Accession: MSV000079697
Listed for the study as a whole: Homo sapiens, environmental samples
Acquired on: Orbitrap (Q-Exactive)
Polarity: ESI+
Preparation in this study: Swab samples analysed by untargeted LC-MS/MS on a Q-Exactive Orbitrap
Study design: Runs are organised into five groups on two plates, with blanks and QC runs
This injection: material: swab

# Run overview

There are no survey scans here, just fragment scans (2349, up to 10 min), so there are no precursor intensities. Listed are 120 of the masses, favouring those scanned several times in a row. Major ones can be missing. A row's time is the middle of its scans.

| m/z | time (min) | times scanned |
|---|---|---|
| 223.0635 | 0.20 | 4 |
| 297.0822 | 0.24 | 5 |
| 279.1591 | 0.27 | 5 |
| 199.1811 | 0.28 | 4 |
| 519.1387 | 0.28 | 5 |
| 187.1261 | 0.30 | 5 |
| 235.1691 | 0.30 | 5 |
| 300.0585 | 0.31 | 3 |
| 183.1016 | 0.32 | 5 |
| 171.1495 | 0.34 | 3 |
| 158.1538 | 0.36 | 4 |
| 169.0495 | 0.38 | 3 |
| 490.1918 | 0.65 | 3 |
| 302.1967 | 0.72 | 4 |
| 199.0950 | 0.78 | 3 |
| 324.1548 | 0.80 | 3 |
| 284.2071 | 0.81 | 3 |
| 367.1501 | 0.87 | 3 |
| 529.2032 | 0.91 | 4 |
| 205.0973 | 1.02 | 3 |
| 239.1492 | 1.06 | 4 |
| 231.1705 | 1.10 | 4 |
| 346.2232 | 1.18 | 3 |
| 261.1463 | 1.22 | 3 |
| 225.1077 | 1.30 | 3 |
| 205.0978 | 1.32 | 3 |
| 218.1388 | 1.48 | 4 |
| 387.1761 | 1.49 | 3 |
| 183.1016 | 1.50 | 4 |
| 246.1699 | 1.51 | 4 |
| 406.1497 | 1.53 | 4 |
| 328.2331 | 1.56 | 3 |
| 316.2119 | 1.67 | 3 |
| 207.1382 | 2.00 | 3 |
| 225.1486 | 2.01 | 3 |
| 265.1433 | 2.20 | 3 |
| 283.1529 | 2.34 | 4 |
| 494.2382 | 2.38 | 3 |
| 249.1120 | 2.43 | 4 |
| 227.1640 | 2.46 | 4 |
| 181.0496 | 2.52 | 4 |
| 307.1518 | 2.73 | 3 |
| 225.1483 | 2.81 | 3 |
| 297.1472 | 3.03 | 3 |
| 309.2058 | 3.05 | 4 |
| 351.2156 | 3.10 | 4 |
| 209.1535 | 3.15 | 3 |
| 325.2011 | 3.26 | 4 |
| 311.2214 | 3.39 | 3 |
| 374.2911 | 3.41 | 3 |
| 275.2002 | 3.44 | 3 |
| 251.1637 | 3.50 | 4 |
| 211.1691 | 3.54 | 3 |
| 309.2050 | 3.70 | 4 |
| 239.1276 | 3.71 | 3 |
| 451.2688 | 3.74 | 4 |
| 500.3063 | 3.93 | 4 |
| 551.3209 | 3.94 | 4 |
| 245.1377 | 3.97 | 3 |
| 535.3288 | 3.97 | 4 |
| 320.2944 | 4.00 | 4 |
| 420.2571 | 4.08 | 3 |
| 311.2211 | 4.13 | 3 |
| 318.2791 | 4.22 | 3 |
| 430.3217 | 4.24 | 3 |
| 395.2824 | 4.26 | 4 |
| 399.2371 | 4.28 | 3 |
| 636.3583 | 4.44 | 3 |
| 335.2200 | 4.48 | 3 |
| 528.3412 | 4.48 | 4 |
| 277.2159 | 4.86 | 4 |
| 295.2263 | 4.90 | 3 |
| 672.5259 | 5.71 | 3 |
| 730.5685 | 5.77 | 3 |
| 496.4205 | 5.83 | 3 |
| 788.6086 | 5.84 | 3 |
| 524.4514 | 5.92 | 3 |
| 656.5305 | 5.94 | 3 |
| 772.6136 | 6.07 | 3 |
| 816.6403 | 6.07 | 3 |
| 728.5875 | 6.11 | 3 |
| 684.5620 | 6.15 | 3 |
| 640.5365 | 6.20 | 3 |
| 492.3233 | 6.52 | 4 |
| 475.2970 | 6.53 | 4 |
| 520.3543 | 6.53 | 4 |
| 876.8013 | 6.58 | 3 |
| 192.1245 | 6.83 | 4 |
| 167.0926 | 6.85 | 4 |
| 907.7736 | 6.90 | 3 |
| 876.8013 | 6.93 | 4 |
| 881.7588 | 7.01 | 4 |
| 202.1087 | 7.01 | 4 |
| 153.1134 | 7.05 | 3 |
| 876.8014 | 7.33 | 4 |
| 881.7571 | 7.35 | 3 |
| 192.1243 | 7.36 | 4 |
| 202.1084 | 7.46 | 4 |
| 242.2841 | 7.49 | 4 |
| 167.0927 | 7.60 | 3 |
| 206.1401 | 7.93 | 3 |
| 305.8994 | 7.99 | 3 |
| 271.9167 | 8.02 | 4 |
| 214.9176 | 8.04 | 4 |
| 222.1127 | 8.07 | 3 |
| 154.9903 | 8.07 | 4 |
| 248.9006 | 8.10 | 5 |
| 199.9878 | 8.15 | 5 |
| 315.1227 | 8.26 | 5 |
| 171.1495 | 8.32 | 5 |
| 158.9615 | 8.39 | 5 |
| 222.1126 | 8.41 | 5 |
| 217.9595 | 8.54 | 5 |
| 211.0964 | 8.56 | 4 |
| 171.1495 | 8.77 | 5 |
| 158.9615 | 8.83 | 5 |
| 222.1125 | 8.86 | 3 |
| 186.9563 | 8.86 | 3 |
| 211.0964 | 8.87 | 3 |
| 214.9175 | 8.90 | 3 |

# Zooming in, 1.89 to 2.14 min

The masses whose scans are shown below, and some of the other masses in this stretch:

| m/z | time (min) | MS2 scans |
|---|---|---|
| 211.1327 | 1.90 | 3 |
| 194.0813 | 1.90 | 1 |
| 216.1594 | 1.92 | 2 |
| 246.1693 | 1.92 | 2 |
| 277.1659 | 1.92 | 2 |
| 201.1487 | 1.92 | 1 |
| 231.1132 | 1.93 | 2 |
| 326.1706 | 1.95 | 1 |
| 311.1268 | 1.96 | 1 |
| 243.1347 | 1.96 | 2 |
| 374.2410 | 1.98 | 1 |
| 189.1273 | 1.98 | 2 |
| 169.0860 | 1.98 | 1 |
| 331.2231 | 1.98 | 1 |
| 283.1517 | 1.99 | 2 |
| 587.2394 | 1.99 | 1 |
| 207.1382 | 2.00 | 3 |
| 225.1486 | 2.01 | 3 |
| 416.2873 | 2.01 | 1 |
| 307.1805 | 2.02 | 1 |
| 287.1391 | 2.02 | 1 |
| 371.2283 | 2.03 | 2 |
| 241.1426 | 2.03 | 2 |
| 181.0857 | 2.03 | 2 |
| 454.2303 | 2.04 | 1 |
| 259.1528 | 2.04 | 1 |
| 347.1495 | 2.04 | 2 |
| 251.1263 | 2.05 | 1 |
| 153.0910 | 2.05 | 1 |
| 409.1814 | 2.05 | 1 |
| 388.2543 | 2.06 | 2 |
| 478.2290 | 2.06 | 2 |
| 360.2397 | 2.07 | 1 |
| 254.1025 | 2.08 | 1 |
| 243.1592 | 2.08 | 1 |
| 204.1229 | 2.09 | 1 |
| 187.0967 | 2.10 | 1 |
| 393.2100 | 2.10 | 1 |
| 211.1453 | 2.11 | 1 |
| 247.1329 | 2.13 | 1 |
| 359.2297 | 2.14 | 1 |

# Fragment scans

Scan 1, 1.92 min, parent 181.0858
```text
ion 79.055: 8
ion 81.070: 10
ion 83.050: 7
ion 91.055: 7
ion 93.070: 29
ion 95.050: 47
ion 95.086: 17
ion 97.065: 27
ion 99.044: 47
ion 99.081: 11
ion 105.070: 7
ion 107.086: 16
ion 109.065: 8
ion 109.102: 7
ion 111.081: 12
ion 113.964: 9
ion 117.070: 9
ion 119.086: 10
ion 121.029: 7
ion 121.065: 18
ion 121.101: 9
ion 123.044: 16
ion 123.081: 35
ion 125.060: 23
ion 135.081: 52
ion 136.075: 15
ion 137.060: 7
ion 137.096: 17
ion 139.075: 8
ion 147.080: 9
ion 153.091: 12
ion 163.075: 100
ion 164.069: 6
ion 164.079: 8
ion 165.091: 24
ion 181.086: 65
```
The ion is C10H13O3+. Confidence 1.00.
Peak formulas, by exact mass: 181.086 C10H13O3+ precursor; 163.075 C10H11O2+ loss of H2O; 153.091 C9H13O2+ loss of CO; 139.075 C8H11O2+ loss of C2H2O; 137.096 C9H13O+ loss of CO2; 137.060 C8H9O2+ loss of C2H4O; 135.081 C9H11O+ loss of CH2O2; 125.060 C7H9O2+ loss of C3H4O; 123.081 C8H11O+ loss of C2H2O2; 123.044 C7H7O2+ loss of C3H6O; 121.065 C8H9O+ loss of C2H4O2; 121.029 C7H5O2+ loss of C3H8O; 119.086 C9H11+ loss of CH2O3; 117.070 C9H9+ loss of CH2O2 + H2O; 111.081 C7H11O+ loss of C3H2O2; 109.102 C8H13+ loss of C2O3; 109.065 C7H9O+ loss of C3H4O2; 107.086 C8H11+ loss of C2H2O3; 105.070 C8H9+ loss of C2H4O3; 99.081 C6H11O+ loss of C4H2O2; 99.044 C5H7O2+ loss of C5H6O; 97.065 C6H9O+ loss of C4H4O2; 95.086 C7H11+ loss of C3H2O3; 95.050 C6H7O+ loss of C4H6O2; 93.070 C7H9+ loss of C3H4O3; 91.055 C7H7+ loss of C3H6O3; 83.050 C5H7O+ loss of C5H6O2; 81.070 C6H9+; 79.055 C6H7+

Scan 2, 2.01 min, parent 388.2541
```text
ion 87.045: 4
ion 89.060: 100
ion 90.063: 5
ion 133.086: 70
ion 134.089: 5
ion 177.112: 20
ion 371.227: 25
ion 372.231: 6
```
[M+NH4]+ of C16H34O9, probably Octaethylene glycol, OCCOCCOCCOCCOCCOCCOCCOCCO. Confidence 0.90. Class: Organooxygen compounds.
Peak formulas, by exact mass: 371.227 C16H35O9+ loss of NH3; 177.112 C8H17O4+; 133.086 C6H13O3+; 89.060 C4H9O2+; 87.045 C4H7O2+
Chance of each structure for C16H34O9 [M+NH4]+: Octaethylene glycol, OCCOCCOCCOCCOCCOCCOCCOCCO: 0.90; something else: 0.10

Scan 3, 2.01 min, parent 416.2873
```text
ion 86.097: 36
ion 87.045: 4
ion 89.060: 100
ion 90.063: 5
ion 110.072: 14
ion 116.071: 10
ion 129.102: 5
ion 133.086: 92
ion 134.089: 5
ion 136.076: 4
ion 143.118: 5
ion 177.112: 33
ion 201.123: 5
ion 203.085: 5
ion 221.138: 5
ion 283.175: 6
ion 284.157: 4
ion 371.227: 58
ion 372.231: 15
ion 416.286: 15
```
Best ion formula, uncertain: C18H42NO9+. Confidence 0.84.
Peak formulas, by exact mass: 416.286 C18H42NO9+ precursor; 371.227 C16H35O9+ loss of C2H7N; 283.175 C12H27O7+; 221.138 C10H21O5+; 177.112 C8H17O4+; 133.086 C6H13O3+; 89.060 C4H9O2+; 87.045 C4H7O2+

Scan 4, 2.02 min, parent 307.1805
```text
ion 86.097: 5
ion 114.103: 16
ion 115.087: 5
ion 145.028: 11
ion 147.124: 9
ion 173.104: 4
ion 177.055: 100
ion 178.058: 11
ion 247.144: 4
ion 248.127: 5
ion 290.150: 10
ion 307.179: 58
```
By mass alone: 147.124 C5H15N4O+, 115.087 C5H11N2O+.

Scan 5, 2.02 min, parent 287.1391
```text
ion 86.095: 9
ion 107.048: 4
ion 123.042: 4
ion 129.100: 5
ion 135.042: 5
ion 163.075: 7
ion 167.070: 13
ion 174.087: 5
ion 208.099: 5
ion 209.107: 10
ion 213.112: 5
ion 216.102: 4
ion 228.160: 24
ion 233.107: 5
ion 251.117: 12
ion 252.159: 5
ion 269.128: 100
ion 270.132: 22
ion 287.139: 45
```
Ion C16H19N2O3+, likely [M+H]+ of C16H18N2O3; structure open. Confidence 0.90.
Peak formulas, by exact mass: 287.139 C16H19N2O3+ precursor; 269.128 C16H17N2O2+ loss of H2O; 251.117 C16H15N2O+ loss of 2 H2O; 233.107 C16H13N2+ loss of 3 H2O; 216.102 C13H14NO2+ loss of C3H5NO; 209.107 C14H13N2+ loss of C2H6O3; 167.070 C9H11O3+; 163.075 C10H11O2+
Chance of each structure for C16H18N2O3 [M+H]+: Epiisopiloturine, Cn1cnc(CC2COC(=O)C2C(O)c2ccccc2)c1: 0.07; OCC(O)C(O)CCc1nccc2c1[nH]c1ccccc12 (in silico): 0.05; something else: 0.88

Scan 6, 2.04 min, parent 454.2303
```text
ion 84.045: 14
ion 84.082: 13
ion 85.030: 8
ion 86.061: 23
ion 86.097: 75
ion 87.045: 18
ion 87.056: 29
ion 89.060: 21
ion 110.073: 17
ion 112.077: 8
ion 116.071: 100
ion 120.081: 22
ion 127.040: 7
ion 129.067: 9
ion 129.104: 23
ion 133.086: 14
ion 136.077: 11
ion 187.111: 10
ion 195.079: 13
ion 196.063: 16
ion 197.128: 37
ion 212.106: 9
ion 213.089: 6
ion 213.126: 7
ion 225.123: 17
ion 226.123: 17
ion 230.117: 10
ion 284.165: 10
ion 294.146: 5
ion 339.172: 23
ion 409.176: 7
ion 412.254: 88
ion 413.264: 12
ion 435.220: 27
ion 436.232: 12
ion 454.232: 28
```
By mass alone: 133.086 C6H13O3+, 120.081 C8H10N+, 116.071 C5H10NO2+, 89.060 C4H9O2+, 87.056 C3H7N2O+, 86.097 C5H12N+, 86.061 C4H8NO+, 84.045 C4H6NO+.

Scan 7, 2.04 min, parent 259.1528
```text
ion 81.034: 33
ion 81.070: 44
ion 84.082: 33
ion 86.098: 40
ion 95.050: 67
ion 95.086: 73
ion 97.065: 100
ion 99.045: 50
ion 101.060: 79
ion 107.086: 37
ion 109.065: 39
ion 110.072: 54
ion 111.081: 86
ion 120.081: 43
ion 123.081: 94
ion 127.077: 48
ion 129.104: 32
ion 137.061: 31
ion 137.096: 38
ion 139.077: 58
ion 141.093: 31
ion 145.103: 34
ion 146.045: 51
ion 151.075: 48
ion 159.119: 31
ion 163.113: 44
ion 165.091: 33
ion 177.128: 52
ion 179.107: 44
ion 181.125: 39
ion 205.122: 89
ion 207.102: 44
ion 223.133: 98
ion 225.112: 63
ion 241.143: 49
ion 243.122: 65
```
Neutral losses: H2O to 241.143, 3 H2O to 205.122. By mass alone: 137.096 C9H13O+, 123.081 C8H11O+, 120.081 C8H10N+, 111.081 C7H11O+, 109.065 C7H9O+, 107.086 C8H11+, 101.060 C5H9O2+, 99.045 C5H7O2+, 97.065 C6H9O+, 95.086 C7H11+, 95.050 C6H7O+, 81.070 C6H9+, 81.034 C5H5O+.

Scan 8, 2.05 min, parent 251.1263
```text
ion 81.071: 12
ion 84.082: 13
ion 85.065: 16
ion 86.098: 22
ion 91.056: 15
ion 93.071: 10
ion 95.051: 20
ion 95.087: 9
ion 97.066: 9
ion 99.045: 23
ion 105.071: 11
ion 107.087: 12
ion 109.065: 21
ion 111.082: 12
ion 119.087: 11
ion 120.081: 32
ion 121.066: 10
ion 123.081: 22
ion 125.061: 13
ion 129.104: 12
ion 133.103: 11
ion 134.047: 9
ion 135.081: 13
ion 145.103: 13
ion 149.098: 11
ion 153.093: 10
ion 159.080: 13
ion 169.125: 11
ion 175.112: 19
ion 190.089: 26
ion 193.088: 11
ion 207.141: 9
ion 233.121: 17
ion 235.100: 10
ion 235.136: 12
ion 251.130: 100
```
By mass alone: 135.081 C9H11O+, 123.081 C8H11O+, 120.081 C8H10N+, 109.065 C7H9O+, 85.065 C5H9O+.

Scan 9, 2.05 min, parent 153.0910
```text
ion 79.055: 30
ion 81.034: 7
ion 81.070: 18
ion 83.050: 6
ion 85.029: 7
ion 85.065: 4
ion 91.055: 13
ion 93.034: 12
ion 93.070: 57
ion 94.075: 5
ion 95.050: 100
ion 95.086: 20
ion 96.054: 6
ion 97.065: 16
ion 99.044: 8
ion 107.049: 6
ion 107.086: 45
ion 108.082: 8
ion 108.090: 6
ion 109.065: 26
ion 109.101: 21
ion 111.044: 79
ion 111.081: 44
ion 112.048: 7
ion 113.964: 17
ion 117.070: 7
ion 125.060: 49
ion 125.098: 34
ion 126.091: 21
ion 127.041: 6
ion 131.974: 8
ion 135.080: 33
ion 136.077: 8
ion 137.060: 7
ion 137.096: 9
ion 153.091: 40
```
The ion is C9H13O2+. Confidence 1.00.
Peak formulas, by exact mass: 153.091 C9H13O2+ precursor; 137.060 C8H9O2+ loss of CH4; 135.080 C9H11O+ loss of H2O; 125.060 C7H9O2+ loss of C2H4; 117.070 C9H9+ loss of 2 H2O; 111.081 C7H11O+ loss of C2H2O; 111.044 C6H7O2+ loss of C3H6; 109.101 C8H13+ loss of CO2; 109.065 C7H9O+ loss of C2H4O; 107.086 C8H11+ loss of CH2O2; 107.049 C7H7O+ loss of C2H6O; 99.044 C5H7O2+ loss of C4H6; 97.065 C6H9O+ loss of C3H4O; 95.086 C7H11+ loss of C2H2O2; 95.050 C6H7O+ loss of C3H6O; 93.070 C7H9+ loss of C2H4O2; 93.034 C6H5O+ loss of C3H8O; 91.055 C7H7+ loss of C2H6O2; 85.065 C5H9O+ loss of C4H4O; 85.029 C4H5O2+ loss of C5H8; 83.050 C5H7O+ loss of C4H6O; 81.070 C6H9+ loss of C3H4O2; 81.034 C5H5O+ loss of C4H8O; 79.055 C6H7+ loss of C3H6O2

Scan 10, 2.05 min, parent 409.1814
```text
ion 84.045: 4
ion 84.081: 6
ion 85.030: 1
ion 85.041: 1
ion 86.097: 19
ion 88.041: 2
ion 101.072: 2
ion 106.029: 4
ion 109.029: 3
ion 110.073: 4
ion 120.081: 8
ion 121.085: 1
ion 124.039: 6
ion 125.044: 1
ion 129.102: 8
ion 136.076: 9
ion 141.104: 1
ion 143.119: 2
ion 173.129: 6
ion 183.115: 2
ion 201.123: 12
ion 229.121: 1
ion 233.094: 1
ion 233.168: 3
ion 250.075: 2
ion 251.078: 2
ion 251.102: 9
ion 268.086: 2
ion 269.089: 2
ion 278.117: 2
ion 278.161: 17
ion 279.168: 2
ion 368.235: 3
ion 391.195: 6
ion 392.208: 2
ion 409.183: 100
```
By mass alone: 129.102 C6H13N2O+, 124.039 C6H6NO2+, 120.081 C8H10N+, 109.029 C6H5O2+, 86.097 C5H12N+, 84.081 C5H10N+, 84.045 C4H6NO+.

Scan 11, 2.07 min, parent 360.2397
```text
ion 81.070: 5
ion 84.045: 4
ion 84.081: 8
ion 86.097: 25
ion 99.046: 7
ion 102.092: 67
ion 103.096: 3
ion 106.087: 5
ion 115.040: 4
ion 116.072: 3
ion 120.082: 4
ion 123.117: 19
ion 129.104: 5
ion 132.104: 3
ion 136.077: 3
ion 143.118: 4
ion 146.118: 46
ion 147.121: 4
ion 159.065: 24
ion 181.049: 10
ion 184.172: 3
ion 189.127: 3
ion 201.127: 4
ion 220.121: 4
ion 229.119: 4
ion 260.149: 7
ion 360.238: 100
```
Ion C18H34NO6+, likely [M+H]+ of C18H33NO6; structure open. A better scan would help confirm this. Confidence 0.82.
Peak formulas, by exact mass: 360.238 C18H34NO6+ precursor; 260.149 C12H22NO5+; 189.127 C13H17O+; 181.049 C9H9O4+; 159.065 C7H11O4+; 146.118 C7H16NO2+; 123.117 C9H15+; 106.087 C4H12NO2+; 102.092 C5H12NO+; 86.097 C5H12N+; 84.081 C5H10N+; 84.045 C4H6NO+; 81.070 C6H9+

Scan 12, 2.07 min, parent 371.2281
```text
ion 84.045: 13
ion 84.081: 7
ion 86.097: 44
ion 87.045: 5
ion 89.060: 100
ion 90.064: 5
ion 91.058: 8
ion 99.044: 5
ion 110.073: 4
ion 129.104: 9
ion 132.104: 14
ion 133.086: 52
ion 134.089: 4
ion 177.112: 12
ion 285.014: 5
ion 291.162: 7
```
Comes out with scan 2, and the two masses fit one molecule, C16H34O9, as [M+NH4]+ there and [M+H]+ here. Going by this scan only: Ranked ion formulas (unconfirmed): C17H31N4O5+, score 0.12. By mass alone: 133.086 C6H13O3+, 99.044 C5H7O2+, 89.060 C4H9O2+, 86.097 C5H12N+, 84.081 C5H10N+, 84.045 C4H6NO+.

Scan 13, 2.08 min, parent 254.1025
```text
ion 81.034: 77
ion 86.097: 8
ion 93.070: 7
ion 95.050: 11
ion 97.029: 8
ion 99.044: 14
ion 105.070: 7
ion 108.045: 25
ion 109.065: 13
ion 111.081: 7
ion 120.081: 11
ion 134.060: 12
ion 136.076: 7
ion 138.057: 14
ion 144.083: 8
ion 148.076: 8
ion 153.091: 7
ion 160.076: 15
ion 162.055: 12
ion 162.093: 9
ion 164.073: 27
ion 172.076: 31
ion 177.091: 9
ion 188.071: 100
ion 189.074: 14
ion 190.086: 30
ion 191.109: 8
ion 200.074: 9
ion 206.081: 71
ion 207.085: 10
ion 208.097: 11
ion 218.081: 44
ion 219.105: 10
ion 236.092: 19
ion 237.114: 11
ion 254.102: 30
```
The ion is C12H16NO5+. Confidence 0.99.
Peak formulas, by exact mass: 254.102 C12H16NO5+ precursor; 236.092 C12H14NO4+ loss of H2O; 218.081 C12H12NO3+ loss of 2 H2O; 208.097 C11H14NO3+ loss of CH2O2; 206.081 C11H12NO3+ loss of CH4O2; 190.086 C11H12NO2+ loss of CH2O2 + H2O; 188.071 C11H10NO2+; 177.091 C11H13O2+ loss of CH3NO3; 172.076 C11H10NO+; 162.055 C9H8NO2+ loss of C3H8O3; 160.076 C10H10NO+ loss of C2H6O4; 153.091 C9H13O2+; 148.076 C9H10NO+; 136.076 C8H10NO+; 134.060 C8H8NO+; 120.081 C8H10N+; 111.081 C7H11O+; 109.065 C7H9O+; 108.045 C6H6NO+; 105.070 C8H9+; 99.044 C5H7O2+; 97.029 C5H5O2+; 95.050 C6H7O+; 93.070 C7H9+; 86.097 C5H12N+; 81.034 C5H5O+
Chance of each structure for C12H15NO5 [M+H]+: O=Cc1ccc2n1CC1(CC(O)C(CO)O1)OC2: 0.27; O=Cc1ccc2n1CC1(CC(O)C(O)CO1)OC2: 0.15; O=Cc1ccc2n1CC1(CC2)OC(O)C(CO)O1: 0.05; something else: 0.53

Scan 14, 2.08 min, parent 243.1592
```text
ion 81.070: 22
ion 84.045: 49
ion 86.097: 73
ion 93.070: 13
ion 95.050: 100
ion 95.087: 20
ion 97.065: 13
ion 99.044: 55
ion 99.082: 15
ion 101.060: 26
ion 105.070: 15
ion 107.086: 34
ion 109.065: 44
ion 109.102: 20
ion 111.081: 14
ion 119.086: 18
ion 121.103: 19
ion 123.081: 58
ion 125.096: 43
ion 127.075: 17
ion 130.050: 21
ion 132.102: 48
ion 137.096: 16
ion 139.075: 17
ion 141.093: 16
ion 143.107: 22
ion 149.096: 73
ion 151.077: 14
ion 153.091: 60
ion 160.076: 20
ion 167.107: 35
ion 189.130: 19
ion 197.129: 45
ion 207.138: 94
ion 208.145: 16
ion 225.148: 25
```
Neutral losses: H2O to 225.148, 2 H2O to 207.138. By mass alone: 143.107 C8H15O2+, 137.096 C9H13O+, 127.075 C7H11O2+, 125.096 C8H13O+, 123.081 C8H11O+, 111.081 C7H11O+, 109.102 C8H13+, 109.065 C7H9O+, 107.086 C8H11+, 101.060 C5H9O2+, 99.044 C5H7O2+, 97.065 C6H9O+, 95.050 C6H7O+, 93.070 C7H9+, 86.097 C5H12N+, 81.070 C6H9+.

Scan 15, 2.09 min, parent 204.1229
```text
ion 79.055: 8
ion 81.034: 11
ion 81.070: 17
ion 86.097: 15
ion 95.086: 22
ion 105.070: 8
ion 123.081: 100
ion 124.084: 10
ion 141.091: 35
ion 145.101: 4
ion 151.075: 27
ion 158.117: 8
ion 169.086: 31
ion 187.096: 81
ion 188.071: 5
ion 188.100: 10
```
The ion is C9H18NO4+. Confidence 1.00.
Peak formulas, by exact mass: 187.096 C9H15O4+ loss of NH3; 169.086 C9H13O3+ loss of H2O + NH3; 158.117 C8H16NO2+ loss of CH2O2; 151.075 C9H11O2+ loss of 2 H2O + NH3; 141.091 C8H13O2+ loss of CH5NO2; 123.081 C8H11O+; 105.070 C8H9+; 95.086 C7H11+; 81.070 C6H9+; 81.034 C5H5O+; 79.055 C6H7+

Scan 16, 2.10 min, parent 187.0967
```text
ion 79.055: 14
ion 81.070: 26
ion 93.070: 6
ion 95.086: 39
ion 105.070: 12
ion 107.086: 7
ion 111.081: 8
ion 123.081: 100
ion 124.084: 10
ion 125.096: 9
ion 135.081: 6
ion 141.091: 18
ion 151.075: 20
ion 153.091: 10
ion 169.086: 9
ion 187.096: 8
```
The ion is C9H15O4+. Confidence 1.00.
Peak formulas, by exact mass: 187.096 C9H15O4+ precursor; 169.086 C9H13O3+ loss of H2O; 151.075 C9H11O2+ loss of 2 H2O; 141.091 C8H13O2+ loss of CH2O2; 125.096 C8H13O+ loss of CH2O3; 123.081 C8H11O+ loss of CH2O2 + H2O; 111.081 C7H11O+ loss of C2H4O3; 107.086 C8H11+ loss of CH4O4; 105.070 C8H9+; 95.086 C7H11+ loss of C2H4O4; 93.070 C7H9+ loss of C2H6O4; 81.070 C6H9+; 79.055 C6H7+

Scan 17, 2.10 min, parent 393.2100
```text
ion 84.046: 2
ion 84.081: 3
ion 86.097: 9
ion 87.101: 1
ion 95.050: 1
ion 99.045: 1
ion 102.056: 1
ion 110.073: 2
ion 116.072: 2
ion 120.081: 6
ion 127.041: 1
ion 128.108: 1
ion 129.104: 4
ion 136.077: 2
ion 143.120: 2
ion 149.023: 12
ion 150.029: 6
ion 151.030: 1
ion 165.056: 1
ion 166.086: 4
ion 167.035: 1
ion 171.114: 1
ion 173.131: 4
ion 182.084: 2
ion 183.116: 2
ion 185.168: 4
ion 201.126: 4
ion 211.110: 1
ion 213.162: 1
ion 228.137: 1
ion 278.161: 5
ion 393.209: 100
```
Appears at about the same time as scan 2, and the two masses fit one molecule, C16H34O9, as [M+NH4]+ there and [M+Na]+ here. Going by this scan only: By mass alone: 120.081 C8H10N+, 86.097 C5H12N+, 84.081 C5H10N+.

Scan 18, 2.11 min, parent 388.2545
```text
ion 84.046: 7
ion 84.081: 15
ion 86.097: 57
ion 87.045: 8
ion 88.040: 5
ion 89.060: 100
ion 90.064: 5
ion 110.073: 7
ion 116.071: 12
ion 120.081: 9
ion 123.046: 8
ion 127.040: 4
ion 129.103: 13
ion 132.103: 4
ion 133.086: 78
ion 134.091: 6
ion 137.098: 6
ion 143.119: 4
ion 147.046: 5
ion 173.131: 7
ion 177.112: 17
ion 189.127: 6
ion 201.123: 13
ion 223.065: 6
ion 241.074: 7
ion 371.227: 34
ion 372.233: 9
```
The ion is C16H38NO9+. Confidence 0.93.
Peak formulas, by exact mass: 371.227 C16H35O9+ loss of NH3; 189.127 C13H17O+; 177.112 C8H17O4+; 133.086 C6H13O3+; 89.060 C4H9O2+

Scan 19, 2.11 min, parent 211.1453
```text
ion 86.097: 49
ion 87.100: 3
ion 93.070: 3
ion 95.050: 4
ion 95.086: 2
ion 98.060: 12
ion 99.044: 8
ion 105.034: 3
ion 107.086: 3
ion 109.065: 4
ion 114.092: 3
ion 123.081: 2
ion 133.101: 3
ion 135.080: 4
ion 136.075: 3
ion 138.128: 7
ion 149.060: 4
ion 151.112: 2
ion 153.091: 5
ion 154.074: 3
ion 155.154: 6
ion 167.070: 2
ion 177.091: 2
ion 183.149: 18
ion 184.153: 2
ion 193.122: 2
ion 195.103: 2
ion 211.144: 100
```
Best ion formula, uncertain: C11H19N2O2+. A better scan would help confirm this. Confidence 0.83.
Peak formulas, by exact mass: 211.144 C11H19N2O2+ precursor; 183.149 C10H19N2O+ loss of CO; 155.154 C9H19N2+ loss of C2O2; 153.091 C9H13O2+ loss of C2H6N2; 151.112 C10H15O+ loss of CH4N2O; 138.128 C9H16N+ loss of C2H3NO2; 136.075 C8H10NO+ loss of C3H9NO; 135.080 C9H11O+ loss of C2H8N2O; 133.101 C10H13+ loss of CH6N2O2; 123.081 C8H11O+ loss of C3H8N2O; 114.092 C6H12NO+ loss of C5H7NO; 109.065 C7H9O+; 107.086 C8H11+; 105.034 C7H5O+; 99.044 C5H7O2+; 98.060 C5H8NO+; 95.086 C7H11+; 95.050 C6H7O+; 93.070 C7H9+; 86.097 C5H12N+

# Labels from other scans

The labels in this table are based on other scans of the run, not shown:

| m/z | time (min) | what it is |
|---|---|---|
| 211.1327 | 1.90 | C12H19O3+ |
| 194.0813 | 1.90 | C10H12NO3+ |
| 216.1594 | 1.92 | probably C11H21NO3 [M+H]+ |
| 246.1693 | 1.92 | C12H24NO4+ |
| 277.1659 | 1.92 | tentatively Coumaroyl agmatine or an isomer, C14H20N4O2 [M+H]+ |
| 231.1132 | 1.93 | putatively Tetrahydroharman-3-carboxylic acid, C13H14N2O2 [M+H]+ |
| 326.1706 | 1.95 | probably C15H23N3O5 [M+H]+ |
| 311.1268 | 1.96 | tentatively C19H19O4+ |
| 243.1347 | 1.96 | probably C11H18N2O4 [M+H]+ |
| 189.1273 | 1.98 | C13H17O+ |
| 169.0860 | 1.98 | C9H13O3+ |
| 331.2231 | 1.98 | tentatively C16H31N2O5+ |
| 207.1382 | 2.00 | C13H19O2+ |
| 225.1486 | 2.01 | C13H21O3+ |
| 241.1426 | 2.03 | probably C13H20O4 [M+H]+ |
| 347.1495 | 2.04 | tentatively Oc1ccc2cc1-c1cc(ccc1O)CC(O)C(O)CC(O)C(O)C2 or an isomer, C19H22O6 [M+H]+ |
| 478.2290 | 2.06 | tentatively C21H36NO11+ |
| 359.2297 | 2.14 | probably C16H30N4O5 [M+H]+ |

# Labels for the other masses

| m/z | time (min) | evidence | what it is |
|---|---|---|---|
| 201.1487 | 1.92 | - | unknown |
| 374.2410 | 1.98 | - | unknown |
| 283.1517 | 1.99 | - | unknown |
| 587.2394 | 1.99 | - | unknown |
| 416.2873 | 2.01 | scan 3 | tentatively C18H42NO9+ |
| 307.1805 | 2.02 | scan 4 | unknown |
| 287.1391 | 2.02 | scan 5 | probably C16H18N2O3 [M+H]+ |
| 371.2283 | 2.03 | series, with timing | probably [M+H]+ of the molecule that gives 388.2543 (likely Octaethylene glycol), usually a lab contaminant |
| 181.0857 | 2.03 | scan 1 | C10H13O3+ |
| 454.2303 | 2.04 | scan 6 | unknown |
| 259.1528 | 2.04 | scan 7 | unknown |
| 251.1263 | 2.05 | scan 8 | unknown |
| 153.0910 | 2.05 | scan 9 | C9H13O2+ |
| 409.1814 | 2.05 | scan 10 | unknown |
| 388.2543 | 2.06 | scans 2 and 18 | likely Octaethylene glycol, C16H34O9 [M+NH4]+, usually a lab contaminant |
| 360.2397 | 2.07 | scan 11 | probably C18H33NO6 [M+H]+ |
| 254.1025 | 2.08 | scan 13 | C12H16NO5+ |
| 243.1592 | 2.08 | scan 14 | unknown |
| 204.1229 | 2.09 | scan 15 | C9H18NO4+ |
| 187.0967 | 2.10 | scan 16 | C9H15O4+ |
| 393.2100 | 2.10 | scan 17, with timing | probably [M+Na]+ of the molecule that gives 388.2543 (likely Octaethylene glycol), usually a lab contaminant |
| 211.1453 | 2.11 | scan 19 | tentatively C11H19N2O2+ |
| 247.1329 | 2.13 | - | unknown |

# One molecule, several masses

- At 2.06 min, 3 masses probably come from one molecule, likely Octaethylene glycol (C16H34O9), usually a lab contaminant: 388.2543 [M+NH4]+, 371.2283 [M+H]+ and 393.2100 [M+Na]+.